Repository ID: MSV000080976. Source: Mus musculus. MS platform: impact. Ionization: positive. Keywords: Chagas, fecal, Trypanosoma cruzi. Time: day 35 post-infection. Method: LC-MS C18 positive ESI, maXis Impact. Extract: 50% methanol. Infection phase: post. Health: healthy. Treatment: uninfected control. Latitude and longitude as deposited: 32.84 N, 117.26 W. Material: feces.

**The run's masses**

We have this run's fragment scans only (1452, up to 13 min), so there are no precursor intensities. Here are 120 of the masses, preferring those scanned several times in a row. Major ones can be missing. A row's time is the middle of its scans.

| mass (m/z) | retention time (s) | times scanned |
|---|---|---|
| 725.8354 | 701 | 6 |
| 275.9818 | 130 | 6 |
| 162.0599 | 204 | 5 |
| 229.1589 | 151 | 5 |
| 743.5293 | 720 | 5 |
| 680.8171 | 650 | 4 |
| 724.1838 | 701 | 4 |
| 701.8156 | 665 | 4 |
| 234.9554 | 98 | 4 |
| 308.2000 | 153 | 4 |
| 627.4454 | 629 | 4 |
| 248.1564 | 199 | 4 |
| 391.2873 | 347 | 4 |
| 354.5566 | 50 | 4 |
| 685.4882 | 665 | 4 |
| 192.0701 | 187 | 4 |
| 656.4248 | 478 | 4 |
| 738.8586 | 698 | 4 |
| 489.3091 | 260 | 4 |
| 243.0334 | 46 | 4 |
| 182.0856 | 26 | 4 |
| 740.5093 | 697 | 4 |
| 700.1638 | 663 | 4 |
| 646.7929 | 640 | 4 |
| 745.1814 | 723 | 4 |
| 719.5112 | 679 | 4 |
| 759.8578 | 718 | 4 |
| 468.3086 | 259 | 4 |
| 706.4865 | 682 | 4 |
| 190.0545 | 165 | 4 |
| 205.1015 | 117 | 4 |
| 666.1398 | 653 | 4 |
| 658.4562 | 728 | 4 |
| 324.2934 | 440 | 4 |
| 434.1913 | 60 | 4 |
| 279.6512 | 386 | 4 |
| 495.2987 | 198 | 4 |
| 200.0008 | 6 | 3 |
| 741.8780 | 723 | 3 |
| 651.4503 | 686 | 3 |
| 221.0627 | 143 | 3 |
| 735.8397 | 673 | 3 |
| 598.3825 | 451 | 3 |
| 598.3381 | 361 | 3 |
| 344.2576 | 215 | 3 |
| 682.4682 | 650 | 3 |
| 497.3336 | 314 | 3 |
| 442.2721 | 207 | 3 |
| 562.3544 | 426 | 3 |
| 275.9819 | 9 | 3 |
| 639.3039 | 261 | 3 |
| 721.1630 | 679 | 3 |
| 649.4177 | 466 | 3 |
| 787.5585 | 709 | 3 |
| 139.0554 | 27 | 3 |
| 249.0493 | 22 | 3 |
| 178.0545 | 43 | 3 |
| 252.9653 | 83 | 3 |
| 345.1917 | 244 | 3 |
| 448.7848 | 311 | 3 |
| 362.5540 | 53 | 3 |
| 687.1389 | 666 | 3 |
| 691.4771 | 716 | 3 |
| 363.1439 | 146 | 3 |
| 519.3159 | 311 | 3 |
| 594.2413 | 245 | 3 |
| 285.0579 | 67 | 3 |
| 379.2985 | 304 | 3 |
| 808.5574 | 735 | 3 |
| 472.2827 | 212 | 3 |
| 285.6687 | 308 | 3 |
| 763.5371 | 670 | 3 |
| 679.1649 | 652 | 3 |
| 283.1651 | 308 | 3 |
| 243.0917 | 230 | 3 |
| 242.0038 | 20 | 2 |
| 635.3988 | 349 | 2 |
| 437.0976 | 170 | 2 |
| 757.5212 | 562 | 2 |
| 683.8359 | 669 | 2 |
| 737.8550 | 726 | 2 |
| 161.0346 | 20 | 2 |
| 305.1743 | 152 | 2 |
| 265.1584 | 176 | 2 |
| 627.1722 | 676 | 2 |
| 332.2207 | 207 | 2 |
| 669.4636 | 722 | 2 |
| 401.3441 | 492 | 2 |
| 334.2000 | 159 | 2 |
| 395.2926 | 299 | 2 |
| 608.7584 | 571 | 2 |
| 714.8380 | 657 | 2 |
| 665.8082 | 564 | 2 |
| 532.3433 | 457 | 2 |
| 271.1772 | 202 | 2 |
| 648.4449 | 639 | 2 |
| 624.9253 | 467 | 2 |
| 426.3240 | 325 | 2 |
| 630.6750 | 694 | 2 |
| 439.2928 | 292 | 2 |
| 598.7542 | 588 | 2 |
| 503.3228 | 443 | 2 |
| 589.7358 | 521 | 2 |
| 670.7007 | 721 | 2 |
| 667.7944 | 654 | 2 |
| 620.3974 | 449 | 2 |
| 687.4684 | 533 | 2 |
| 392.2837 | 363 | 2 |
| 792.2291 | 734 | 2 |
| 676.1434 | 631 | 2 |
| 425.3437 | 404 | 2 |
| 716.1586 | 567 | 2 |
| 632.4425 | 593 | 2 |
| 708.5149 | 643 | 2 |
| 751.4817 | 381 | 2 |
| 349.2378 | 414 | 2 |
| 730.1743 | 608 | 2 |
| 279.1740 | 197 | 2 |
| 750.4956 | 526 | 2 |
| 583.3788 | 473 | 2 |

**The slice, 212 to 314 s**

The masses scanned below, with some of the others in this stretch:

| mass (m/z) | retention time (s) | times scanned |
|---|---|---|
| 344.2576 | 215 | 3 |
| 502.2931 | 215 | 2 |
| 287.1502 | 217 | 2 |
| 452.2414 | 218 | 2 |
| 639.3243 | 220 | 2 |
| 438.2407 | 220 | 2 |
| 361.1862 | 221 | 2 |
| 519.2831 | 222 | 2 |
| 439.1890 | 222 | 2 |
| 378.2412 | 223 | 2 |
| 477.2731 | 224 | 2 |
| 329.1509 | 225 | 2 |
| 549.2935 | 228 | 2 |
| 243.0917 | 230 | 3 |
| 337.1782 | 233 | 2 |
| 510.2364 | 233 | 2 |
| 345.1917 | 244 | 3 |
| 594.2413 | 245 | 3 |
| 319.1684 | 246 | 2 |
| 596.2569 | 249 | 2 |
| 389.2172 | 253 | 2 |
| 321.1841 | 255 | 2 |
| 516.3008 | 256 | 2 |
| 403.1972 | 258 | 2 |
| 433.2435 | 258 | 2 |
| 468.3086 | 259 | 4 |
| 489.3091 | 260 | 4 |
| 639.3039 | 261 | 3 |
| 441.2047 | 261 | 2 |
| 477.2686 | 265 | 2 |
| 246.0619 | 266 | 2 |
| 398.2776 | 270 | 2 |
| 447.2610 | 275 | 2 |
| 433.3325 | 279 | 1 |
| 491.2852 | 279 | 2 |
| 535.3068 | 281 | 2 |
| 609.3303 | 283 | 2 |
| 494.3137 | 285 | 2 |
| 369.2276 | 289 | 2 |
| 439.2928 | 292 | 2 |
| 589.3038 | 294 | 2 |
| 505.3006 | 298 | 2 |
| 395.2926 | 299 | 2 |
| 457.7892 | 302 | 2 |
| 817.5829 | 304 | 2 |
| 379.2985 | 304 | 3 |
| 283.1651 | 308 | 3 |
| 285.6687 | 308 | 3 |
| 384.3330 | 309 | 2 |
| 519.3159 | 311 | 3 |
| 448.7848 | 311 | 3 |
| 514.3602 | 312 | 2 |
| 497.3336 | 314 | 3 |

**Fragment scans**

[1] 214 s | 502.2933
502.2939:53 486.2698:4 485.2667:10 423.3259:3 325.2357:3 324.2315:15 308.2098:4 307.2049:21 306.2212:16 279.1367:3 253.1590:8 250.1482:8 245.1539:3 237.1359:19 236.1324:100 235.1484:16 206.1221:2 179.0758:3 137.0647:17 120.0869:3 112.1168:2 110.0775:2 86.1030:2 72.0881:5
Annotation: Tentative composition C27H40N3O6+.
Fragment ions:
  235.1484: C18H19+
  253.1590: C18H21O+
  485.2667: C27H37N2O6+ (loss of NH3)
Possible structures for C27H39N3O6 [M+H]+ (probability):
  COc1cc(CCC(=O)NCCCN(CCCCN)C(=O)CCc2ccc(O)c(OC)c2)ccc1O (in silico) (9%)
  COc1cc(CCC(=O)NCCCCNCCCNC(=O)CCc2ccc(O)c(OC)c2)ccc1O (in silico) (4%)
  none of these (87%)

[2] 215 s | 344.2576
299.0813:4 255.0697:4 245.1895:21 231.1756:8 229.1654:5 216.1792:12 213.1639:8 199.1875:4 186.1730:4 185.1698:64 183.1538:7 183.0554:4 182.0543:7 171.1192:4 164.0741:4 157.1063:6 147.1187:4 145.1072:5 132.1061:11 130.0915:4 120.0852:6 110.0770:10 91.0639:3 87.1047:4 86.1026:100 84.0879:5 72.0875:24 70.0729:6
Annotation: Likely formula C17H33N3O4 ([M+H]+, ion C17H34N3O4+). Some main peaks are unassigned, so the spectrum may be mixed.

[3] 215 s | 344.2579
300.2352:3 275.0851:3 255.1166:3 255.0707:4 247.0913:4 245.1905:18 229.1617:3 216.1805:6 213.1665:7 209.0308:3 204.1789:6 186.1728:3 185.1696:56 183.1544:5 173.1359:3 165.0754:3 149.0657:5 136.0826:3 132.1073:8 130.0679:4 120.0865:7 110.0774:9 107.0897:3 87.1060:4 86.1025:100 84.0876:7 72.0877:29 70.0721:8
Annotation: Likely formula C17H33N3O4 ([M+H]+, ion C17H34N3O4+). Some main peaks are unassigned, so the spectrum may be mixed.

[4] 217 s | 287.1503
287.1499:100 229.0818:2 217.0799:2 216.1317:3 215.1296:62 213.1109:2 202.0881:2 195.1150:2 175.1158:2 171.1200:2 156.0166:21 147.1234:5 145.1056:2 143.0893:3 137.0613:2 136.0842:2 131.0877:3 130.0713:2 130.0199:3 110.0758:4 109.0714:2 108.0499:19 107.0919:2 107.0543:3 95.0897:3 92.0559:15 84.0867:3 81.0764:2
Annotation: Likely formula C12H24O6 ([M+Na]+, ion C12H24NaO6+). Likely class: Carboxylic acids and derivatives. This scan alone may not settle the call.
Fragment ions:
  131.0877: C10H11+
  215.1296: C11H19O4+
  287.1499: precursor
Possible structures for C12H24O6 [M+Na]+ (probability):
  3-[2-[2-(2-propoxyethoxy)ethoxy]ethoxy]propanoic acid, CCCOCCOCCOCCOCCC(=O)O (39%)
  none of these (61%)

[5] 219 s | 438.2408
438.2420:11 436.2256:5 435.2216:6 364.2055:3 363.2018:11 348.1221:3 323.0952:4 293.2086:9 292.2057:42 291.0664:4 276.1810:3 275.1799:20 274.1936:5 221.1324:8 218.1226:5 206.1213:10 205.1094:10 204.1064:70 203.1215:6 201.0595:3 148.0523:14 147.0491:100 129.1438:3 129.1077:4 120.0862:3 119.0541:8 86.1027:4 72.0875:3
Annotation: Ion formula C25H32N3O4+; adduct and structure open. This scan alone may not settle the call. Some main peaks are unassigned, so the spectrum may be mixed.

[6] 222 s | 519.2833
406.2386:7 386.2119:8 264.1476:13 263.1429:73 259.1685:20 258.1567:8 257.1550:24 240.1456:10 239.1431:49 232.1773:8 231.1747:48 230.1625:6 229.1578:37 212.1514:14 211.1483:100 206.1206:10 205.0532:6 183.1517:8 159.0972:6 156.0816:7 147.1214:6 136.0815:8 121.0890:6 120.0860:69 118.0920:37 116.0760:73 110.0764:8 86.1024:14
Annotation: Likely formula C26H38N4O7 ([M+H]+, ion C26H39N4O7+). Likely class: Carboxylic acids and derivatives.
Fragment ions:
  156.0816: C11H10N+
  183.1517: C10H19N2O+
  206.1206: C12H16NO2+
  211.1483: C16H19+
  229.1578: C11H21N2O3+
  231.1747: C16H23O+
  257.1550: C17H21O2+
  386.2119: C21H28N3O4+

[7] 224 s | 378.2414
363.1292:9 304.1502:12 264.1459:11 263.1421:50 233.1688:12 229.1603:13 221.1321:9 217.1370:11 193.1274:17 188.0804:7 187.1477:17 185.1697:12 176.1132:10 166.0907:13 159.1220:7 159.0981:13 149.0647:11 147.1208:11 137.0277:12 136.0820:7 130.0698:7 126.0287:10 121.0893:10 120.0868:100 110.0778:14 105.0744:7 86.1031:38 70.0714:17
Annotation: Tentative composition C20H32N3O4+. Some main peaks are unassigned, so the spectrum may be mixed.

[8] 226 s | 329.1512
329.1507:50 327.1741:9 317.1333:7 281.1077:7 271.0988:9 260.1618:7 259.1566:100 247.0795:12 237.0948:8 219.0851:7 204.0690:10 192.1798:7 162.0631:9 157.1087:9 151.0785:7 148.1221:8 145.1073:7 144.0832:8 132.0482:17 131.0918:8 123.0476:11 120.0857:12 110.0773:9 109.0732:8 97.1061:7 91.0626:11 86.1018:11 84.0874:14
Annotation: Tentative composition C16H22N2NaO4+. Another ion of the same compound would help confirm this.
Fragment ions:
  109.0732: C4H10N2Na+
  144.0832: C10H10N+
  329.1507: precursor

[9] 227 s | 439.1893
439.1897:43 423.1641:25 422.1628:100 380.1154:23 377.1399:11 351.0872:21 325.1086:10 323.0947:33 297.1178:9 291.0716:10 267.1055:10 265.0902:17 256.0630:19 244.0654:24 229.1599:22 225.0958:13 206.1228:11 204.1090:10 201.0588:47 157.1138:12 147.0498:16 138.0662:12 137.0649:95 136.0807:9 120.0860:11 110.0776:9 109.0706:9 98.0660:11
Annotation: Precursor loses NH3 to 422.1628, C3H9N to 380.1154. Formula candidates: C19H32N2NaO6S+ 0.32.

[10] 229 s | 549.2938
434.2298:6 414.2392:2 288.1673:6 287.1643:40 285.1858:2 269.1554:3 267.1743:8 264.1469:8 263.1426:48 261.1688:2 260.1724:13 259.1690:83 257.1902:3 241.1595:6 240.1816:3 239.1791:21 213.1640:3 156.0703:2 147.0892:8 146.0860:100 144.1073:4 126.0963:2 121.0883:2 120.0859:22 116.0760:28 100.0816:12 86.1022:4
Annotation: Tentative composition C27H41N4O8+.
Fragment ions:
  241.1595: C17H21O+
  434.2298: C22H32N3O6+

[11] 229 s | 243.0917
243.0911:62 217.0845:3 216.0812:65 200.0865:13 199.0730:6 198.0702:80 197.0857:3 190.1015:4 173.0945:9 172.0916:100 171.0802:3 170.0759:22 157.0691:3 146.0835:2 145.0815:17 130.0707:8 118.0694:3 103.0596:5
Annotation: [M+H]+ of C12H10N4O2, probably lumichrome, Cc1cc2nc3[nH]c(=O)[nH]c(=O)c3nc2cc1C. Some main peaks are unassigned, so the spectrum may be mixed.

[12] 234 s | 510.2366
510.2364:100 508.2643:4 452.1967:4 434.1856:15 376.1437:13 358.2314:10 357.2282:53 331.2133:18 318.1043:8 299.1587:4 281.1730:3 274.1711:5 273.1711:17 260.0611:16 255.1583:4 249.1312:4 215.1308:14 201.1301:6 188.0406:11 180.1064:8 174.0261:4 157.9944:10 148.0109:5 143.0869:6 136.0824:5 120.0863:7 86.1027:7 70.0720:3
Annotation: Small ions: 143.0869 C11H11+.

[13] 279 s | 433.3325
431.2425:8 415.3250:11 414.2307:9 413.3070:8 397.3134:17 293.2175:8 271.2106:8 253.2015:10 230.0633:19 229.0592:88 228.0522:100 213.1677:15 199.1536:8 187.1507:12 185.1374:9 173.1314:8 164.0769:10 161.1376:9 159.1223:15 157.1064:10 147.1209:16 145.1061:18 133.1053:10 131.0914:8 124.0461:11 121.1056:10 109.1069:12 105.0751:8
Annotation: Precursor loses H2O to 415.3250, 2 H2O to 397.3134.

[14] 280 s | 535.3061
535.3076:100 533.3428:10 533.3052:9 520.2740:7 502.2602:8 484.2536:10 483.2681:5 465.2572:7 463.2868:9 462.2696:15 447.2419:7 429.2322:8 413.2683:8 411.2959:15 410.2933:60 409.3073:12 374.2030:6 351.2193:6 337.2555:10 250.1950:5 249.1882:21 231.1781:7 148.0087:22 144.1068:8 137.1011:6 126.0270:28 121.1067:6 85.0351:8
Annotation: Tentative composition C25H47N2O8S+.
Fragment ions:
  148.0087: C4H6NO3S+
  231.1781: C13H27OS+
  374.2030: C18H32NO5S+
  409.3073: C23H41N2O4+
  447.2419: C22H39O7S+ (loss of C3H8N2O)
  535.3076: precursor
Possible structures for C25H46N2O8S [M+H]+ (probability):
  C[N+](C)(C)CC(CC(=O)[O-])OC(=O)CCCCCCCC=CCCCCCC(=O)NCCS(=O)(=O)O (in silico) (22%)
  none of these (78%)

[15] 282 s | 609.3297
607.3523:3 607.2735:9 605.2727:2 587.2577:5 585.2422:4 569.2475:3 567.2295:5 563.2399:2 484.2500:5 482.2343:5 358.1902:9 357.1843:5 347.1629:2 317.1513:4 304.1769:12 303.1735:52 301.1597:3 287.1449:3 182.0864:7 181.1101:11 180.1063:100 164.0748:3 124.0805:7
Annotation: Likely formula C33H44N4O7 ([M+H]+, ion C33H45N4O7+).

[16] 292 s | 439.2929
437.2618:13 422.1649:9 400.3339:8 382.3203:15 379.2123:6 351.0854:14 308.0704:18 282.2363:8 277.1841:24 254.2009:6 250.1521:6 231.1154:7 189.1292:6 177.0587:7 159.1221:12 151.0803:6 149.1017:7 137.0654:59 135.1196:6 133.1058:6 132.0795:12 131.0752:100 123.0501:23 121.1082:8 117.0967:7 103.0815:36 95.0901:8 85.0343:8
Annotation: Tentative composition C21H43O9+. Another ion of the same compound would help confirm this. Some main peaks are unassigned, so the spectrum may be mixed.

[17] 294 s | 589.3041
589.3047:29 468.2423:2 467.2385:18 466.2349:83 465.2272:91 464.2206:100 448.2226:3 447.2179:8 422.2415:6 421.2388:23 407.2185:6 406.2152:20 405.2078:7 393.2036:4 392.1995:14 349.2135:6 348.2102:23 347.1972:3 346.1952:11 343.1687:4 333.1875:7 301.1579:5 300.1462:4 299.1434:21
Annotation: Likely formula C33H40N4O6 ([M+H]+, ion C33H41N4O6+). Likely class: Tetrapyrroles and derivatives.
Fragment ions:
  333.1875: C23H25O2+
  346.1952: C22H24N3O+
  348.2102: C22H26N3O+
  392.1995: C23H26N3O3+
  447.2179: C28H31O5+
  465.2272: C28H33O6+
  466.2349: C26H32N3O5+
  589.3047: precursor
Possible structures for C33H40N4O6 [M+H]+ (probability):
  CC=C1C(=CC2=NC(=Cc3[nH]c(CC4NC(=O)C(CC)=C4C)c(C)c3CCC(=O)O)C(CCC(=O)O)=C2C)NC(=O)C1C (in silico) (13%)
  none of these (87%)

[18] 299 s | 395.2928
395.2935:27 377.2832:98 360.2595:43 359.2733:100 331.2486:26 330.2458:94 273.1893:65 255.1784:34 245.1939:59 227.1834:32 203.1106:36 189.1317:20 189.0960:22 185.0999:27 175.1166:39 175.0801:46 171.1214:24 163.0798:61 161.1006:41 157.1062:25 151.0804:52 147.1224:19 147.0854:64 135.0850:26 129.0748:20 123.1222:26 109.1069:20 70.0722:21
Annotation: Tentative composition C22H39N2O4+. This scan alone may not settle the call. Some main peaks are unassigned, so the spectrum may be mixed.

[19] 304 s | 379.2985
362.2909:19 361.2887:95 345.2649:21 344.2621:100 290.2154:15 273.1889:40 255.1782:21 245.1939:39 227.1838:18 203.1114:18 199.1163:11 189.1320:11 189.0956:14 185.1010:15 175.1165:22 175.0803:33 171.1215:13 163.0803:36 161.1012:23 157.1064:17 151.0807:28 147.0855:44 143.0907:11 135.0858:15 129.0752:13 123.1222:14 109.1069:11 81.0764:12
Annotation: Tentative composition C22H39N2O3+. This scan alone may not settle the call. Some main peaks are unassigned, so the spectrum may be mixed.

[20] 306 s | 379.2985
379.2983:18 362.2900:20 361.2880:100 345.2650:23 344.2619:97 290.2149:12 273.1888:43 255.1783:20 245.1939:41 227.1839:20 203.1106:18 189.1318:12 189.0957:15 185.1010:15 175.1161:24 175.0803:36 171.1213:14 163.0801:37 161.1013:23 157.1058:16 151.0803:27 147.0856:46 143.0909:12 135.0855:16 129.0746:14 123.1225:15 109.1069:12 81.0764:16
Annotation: Tentative composition C22H39N2O3+. This scan alone may not settle the call. Some main peaks are unassigned, so the spectrum may be mixed.

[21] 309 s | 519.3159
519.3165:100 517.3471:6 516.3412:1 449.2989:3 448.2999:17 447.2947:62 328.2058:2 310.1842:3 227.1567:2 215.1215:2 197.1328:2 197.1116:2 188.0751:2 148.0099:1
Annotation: Likely formula C24H48O10 ([M+Na]+, ion C24H48NaO10+). Another ion of the same compound would help confirm this.

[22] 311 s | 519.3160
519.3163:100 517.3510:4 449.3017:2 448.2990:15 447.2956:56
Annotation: Likely formula C24H48O10 ([M+Na]+, ion C24H48NaO10+). Likely class: Carboxylic acids and derivatives.
Possible structures for C24H48O10 [M+Na]+ (probability):
  CC(O)COC(C)COC(C)COC(C)COC(C)COC(C)COC(C)COCCC(=O)O (22%)
  CC(O)COC(C)COC(C)COC(C)COC(C)COC(C)COC(C)COC(C)C(=O)O (in silico) (4%)
  CCCCCCCOCCOCCOCCOCCOCCOCCOCCOCCC(=O)O (3%)
  CC(CO)OCC(C)OCC(C)OCC(C)OCC(C)OCC(C)OCC(C)OCCC(=O)O (in silico) (3%)
  none of these (68%)

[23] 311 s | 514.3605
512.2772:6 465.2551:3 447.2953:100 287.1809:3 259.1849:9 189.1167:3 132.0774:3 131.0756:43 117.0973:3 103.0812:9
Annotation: Comes out with scan 21, and the two masses fit one molecule, C24H48O10, as [M+Na]+ there and [M+NH4]+ here. The ion is then C24H52NO10+.
Fragment ions:
  447.2953: C23H43O8+
Possible structures for C24H48O10 [M+NH4]+ (probability):
  CC(O)COC(C)COC(C)COC(C)COC(C)COC(C)COC(C)COC(C)C(=O)O (in silico) (12%)
  none of these (88%)

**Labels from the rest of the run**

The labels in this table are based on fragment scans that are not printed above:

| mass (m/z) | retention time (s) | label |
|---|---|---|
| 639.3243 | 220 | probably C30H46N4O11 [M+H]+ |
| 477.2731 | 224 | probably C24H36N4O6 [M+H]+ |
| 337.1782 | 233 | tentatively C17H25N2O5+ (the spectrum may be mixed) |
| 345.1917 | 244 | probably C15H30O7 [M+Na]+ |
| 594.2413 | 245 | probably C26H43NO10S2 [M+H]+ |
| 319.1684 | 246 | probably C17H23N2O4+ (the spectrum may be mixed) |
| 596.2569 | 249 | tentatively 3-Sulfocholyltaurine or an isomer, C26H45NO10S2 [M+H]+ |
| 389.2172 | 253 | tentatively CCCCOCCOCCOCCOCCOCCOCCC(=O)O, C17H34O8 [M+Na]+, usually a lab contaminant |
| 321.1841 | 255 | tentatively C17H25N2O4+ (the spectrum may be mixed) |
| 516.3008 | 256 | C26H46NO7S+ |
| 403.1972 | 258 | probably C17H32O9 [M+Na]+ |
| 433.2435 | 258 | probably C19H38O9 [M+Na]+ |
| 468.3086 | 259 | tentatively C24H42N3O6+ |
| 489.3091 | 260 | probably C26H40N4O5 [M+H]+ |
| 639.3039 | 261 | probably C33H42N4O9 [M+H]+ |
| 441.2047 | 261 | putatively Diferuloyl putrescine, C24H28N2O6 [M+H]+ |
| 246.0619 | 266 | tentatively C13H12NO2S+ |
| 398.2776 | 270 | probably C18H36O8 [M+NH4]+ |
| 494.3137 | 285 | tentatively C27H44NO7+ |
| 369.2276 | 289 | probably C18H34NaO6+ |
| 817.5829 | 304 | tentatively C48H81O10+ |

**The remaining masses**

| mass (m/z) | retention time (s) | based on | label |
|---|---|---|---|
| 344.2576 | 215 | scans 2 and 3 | probably C17H33N3O4 [M+H]+ (the spectrum may be mixed) |
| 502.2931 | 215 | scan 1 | tentatively C27H40N3O6+ |
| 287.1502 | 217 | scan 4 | probably C12H24O6 [M+Na]+ |
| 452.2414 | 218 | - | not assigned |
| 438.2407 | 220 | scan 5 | probably C25H32N3O4+ (the spectrum may be mixed) |
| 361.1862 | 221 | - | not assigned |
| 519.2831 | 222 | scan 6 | probably C26H38N4O7 [M+H]+ |
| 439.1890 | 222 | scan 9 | not assigned |
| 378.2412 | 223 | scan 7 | tentatively C20H32N3O4+ (the spectrum may be mixed) |
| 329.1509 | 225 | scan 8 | tentatively C16H22N2NaO4+ |
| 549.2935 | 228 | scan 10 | tentatively C27H41N4O8+ |
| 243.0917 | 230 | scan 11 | likely lumichrome, C12H10N4O2 [M+H]+ (the spectrum may be mixed) |
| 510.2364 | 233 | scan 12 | not assigned |
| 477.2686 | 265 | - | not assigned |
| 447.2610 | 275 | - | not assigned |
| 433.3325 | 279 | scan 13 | not assigned |
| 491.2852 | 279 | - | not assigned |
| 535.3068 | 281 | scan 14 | tentatively C25H47N2O8S+ |
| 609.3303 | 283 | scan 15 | probably C33H44N4O7 [M+H]+ |
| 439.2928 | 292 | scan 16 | tentatively C21H43O9+ (the spectrum may be mixed) |
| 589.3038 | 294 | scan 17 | probably C33H40N4O6 [M+H]+ |
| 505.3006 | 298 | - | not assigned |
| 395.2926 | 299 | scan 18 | tentatively C22H39N2O4+ (the spectrum may be mixed) |
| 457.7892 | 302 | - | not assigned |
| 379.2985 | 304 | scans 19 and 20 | tentatively C22H39N2O3+ (the spectrum may be mixed) |
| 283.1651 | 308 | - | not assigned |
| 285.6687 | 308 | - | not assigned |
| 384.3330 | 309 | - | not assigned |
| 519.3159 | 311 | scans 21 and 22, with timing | probably [M+Na]+ of the molecule that gives 514.3602 (C24H48O10) |
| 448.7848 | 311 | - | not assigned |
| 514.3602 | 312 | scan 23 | probably C24H48O10 [M+NH4]+ |
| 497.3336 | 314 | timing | probably [M+H]+ of the molecule that gives 514.3602 (C24H48O10) |

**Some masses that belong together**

- At 312 s, 3 masses probably come from one molecule, C24H48O10: 514.3602 [M+NH4]+, 497.3336 [M+H]+ and 519.3159 [M+Na]+.